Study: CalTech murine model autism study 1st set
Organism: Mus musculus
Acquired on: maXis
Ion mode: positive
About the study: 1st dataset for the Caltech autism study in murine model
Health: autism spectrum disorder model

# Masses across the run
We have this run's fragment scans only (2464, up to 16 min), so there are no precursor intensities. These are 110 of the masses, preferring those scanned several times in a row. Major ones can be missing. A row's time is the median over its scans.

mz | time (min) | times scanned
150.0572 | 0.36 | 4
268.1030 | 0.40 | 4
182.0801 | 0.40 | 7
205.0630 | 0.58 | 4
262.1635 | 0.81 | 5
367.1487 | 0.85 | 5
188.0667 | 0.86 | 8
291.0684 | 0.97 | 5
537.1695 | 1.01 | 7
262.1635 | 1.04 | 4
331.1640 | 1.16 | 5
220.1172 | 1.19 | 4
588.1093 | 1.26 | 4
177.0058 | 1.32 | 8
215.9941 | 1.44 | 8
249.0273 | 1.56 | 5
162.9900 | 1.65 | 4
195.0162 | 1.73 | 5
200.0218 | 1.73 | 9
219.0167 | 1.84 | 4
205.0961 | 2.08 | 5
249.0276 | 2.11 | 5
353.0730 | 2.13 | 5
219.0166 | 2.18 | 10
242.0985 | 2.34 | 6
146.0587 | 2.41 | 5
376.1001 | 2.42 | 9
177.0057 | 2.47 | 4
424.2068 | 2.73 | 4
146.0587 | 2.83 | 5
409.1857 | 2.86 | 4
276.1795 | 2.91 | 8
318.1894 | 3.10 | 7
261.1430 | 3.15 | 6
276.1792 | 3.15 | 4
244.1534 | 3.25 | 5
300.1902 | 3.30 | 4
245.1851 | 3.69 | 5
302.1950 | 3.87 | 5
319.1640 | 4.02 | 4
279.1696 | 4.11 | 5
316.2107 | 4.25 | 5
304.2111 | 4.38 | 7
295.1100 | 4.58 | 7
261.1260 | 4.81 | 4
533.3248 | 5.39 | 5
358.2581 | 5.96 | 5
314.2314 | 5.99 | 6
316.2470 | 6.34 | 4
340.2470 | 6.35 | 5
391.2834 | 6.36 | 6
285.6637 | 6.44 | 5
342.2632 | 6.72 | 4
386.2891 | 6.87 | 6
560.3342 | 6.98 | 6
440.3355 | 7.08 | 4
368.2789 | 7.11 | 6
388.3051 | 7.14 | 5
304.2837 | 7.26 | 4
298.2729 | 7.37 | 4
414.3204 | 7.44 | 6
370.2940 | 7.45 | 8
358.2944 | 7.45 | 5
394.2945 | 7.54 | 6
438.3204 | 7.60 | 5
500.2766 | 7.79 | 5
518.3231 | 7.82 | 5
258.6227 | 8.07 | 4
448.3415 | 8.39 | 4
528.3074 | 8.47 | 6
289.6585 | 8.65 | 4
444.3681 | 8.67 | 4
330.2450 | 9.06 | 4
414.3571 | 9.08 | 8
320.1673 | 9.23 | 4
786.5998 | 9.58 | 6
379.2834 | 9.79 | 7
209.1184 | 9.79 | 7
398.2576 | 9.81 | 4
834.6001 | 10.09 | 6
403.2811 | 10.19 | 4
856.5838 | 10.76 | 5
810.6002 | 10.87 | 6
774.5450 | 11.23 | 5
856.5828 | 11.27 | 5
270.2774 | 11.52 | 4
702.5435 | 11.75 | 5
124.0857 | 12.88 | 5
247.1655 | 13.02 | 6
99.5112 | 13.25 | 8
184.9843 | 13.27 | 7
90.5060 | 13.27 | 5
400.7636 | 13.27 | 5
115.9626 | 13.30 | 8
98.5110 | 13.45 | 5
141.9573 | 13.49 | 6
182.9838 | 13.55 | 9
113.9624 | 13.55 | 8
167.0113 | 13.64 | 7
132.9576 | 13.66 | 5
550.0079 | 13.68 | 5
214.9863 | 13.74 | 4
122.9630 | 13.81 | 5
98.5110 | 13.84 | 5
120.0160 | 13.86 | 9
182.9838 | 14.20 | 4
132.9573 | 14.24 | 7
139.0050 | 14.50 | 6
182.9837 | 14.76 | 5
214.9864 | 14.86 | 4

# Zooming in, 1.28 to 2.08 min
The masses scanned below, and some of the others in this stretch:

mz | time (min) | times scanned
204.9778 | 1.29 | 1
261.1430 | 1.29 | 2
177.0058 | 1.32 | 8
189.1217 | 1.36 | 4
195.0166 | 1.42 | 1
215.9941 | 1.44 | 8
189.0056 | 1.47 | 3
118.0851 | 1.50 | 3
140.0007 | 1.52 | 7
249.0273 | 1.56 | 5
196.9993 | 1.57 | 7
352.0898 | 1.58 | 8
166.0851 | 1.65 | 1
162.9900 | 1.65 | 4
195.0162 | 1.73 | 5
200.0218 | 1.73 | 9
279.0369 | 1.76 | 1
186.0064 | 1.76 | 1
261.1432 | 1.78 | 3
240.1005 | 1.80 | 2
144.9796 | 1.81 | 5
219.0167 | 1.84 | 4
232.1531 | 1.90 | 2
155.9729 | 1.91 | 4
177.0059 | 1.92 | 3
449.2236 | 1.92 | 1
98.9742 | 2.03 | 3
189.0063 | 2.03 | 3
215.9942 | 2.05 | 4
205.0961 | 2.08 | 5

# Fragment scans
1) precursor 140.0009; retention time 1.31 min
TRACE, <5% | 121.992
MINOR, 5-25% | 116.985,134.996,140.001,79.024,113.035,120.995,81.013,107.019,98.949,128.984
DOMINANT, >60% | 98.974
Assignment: Likely inorganic or metal-containing ion. (p = 0.80)

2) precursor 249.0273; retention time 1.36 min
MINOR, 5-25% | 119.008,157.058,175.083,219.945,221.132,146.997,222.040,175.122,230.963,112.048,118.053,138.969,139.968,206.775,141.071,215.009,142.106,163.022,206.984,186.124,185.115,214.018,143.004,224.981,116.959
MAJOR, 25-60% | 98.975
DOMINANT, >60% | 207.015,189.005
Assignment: Precursor loses C2H2O to 207.015, C2H4O2 to 189.005.

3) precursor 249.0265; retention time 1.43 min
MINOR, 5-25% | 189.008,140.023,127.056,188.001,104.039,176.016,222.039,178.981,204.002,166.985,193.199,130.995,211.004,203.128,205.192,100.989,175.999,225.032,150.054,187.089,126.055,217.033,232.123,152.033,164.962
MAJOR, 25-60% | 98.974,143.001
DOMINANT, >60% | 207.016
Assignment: Precursor loses C2H2O to 207.016.

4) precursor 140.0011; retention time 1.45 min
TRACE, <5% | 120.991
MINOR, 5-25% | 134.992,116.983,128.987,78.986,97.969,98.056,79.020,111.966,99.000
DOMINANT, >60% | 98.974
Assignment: Reads as calcium adduct ion (CaC4H6NO2+). (p = 0.67)

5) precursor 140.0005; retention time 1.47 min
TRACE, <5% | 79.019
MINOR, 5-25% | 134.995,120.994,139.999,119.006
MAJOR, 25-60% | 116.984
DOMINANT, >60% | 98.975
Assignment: Likely inorganic or metal-containing ion. (p = 0.80)

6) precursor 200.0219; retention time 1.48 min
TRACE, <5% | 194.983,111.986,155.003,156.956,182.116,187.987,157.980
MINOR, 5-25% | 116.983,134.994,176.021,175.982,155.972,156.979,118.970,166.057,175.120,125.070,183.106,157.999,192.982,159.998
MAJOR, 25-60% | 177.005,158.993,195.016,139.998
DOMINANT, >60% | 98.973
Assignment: Reads as calcium adduct ion (CaC6H10NO4+). (p = 0.97)

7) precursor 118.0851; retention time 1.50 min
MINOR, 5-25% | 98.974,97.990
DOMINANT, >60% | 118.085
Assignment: Tentative composition C5H12NO2+. A better scan would help confirm this.

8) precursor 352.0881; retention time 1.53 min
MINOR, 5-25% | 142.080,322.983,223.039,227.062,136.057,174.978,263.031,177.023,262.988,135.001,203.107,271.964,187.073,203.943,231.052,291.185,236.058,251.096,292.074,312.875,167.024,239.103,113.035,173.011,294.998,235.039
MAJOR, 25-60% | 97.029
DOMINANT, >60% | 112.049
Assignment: Low-mass fragments fit 112.049 C4H6N3O+, 97.029 C5H5O2+.

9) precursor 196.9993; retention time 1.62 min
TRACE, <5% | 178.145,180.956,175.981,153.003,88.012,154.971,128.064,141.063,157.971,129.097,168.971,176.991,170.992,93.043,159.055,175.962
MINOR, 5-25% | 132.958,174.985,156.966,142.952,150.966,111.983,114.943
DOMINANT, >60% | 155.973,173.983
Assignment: Likely inorganic or metal-containing ion. (p = 0.80)

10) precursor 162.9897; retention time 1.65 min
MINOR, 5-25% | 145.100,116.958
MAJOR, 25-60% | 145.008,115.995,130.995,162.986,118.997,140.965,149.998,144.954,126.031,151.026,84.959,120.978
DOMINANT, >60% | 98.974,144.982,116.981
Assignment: Likely inorganic or metal-containing ion. A better scan would help confirm this. (p = 0.77)

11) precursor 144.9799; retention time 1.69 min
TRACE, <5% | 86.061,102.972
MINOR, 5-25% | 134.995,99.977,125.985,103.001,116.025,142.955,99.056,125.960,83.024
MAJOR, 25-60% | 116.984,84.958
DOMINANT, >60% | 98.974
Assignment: Likely inorganic or metal-containing ion. (p = 0.80)

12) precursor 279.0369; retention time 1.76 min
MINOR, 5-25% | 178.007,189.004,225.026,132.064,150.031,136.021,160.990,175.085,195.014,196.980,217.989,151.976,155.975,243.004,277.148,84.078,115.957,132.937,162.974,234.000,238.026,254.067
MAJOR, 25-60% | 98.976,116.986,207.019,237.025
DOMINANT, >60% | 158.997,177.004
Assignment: Likely metal adduct ion. A better scan would help confirm this. (p = 0.83)

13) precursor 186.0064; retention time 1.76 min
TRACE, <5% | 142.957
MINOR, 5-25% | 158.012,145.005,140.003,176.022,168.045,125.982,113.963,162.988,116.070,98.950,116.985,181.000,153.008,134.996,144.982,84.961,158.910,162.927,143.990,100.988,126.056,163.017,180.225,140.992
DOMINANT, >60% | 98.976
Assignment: Reads as calcium adduct ion (CaC6H7N2ONa+). (p = 0.91)

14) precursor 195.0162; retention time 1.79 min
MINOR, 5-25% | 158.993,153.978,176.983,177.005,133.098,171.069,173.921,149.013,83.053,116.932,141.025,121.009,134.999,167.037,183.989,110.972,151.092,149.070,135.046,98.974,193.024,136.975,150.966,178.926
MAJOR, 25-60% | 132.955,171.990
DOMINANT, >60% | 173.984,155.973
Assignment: Likely inorganic or metal-containing ion. (p = 0.80)

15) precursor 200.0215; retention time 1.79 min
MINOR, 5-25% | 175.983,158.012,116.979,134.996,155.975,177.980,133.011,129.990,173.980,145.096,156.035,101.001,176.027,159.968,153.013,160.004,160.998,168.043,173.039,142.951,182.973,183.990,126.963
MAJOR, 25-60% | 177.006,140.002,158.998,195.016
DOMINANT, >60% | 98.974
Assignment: Reads as calcium adduct ion (CaC6H10NO4+). A better scan would help confirm this. (p = 0.95)

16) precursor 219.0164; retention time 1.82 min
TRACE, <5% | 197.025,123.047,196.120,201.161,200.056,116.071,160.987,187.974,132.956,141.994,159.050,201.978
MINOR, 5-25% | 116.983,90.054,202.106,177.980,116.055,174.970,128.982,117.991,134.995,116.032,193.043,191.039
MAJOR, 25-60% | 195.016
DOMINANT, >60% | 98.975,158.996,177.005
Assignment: Likely metal adduct ion. (p = 0.79)

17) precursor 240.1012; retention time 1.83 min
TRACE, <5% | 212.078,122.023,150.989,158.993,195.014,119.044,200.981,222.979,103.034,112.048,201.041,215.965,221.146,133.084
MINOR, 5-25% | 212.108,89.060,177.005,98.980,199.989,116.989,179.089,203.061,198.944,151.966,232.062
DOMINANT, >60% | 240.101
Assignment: Tentative composition C15H14NO2+.

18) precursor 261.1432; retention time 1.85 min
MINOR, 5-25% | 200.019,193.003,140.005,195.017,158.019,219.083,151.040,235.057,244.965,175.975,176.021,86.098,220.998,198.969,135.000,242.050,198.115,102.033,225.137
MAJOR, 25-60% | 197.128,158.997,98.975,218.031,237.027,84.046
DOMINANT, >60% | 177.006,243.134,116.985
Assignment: Ion formula C11H21N2O5+; adduct and structure open. A better scan would help confirm this. Much of the strong signal is not assigned to this ion.

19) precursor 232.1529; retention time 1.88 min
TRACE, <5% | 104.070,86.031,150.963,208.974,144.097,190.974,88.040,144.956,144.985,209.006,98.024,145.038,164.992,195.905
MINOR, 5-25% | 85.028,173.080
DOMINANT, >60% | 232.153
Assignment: Ion formula C11H22NO4+; adduct and structure open. (p = 0.98). Class: Fatty Acyls. A better scan would help confirm this.
Annotated peaks:
85.028 = C4H5O2+
104.070 = C4H10NO2+
173.080 = C8H13O4+ loss of C3H9N
232.153 = precursor

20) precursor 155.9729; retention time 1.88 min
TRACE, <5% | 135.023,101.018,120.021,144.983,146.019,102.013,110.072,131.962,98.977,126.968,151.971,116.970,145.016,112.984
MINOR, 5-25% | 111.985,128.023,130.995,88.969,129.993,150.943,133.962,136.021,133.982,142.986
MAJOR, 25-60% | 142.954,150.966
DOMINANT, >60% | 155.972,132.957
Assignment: Likely inorganic or metal-containing ion. (p = 0.80)

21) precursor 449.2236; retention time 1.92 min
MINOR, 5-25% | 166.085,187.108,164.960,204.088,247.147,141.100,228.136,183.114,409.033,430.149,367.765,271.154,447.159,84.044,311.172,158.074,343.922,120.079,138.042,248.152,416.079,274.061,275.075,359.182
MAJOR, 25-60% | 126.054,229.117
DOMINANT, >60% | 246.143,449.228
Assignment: Precursor loses C8H13NO5 to 246.143. Low-mass fragments fit 84.044 C4H6NO+.

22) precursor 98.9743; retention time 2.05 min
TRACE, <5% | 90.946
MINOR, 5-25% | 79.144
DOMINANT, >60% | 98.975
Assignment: Likely inorganic or metal-containing ion. A better scan would help confirm this. (p = 0.71)

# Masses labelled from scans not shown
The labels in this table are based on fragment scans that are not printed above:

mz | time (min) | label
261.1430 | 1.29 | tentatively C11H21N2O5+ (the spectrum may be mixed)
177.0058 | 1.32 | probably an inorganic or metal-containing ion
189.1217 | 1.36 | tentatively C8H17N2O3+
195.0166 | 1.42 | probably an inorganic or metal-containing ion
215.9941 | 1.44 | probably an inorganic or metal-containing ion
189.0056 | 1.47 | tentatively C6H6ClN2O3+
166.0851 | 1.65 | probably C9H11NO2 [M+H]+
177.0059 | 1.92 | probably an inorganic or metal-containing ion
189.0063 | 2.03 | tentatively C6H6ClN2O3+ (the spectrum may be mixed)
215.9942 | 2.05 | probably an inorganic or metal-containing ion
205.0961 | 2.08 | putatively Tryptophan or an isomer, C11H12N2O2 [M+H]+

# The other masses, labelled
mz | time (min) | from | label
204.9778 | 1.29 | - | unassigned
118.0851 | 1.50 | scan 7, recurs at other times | tentatively C5H12NO2+ (perhaps background, or a peak's tail)
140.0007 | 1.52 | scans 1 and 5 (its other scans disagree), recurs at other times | probably an inorganic or metal-containing ion (perhaps background, or a peak's tail)
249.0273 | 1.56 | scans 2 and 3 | unassigned
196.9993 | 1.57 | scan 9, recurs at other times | probably an inorganic or metal-containing ion (perhaps background, or a peak's tail)
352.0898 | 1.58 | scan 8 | unassigned
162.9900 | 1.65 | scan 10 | probably an inorganic or metal-containing ion
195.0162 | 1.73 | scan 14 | probably an inorganic or metal-containing ion
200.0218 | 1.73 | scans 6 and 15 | probably a calcium adduct ion
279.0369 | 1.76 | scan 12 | probably a metal adduct ion
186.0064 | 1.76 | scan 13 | probably a calcium adduct ion
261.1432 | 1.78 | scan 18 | probably C11H21N2O5+ (the spectrum may be mixed)
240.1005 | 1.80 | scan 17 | tentatively C15H14NO2+
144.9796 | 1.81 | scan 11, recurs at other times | probably an inorganic or metal-containing ion (perhaps background, or a peak's tail)
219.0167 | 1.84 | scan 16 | probably a metal adduct ion
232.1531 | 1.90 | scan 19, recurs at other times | probably C11H22NO4+ (perhaps background, or a peak's tail)
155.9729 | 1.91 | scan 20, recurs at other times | probably an inorganic or metal-containing ion (perhaps background, or a peak's tail)
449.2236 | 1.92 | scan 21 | unassigned
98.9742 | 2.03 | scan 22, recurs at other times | probably an inorganic or metal-containing ion (perhaps background, or a peak's tail)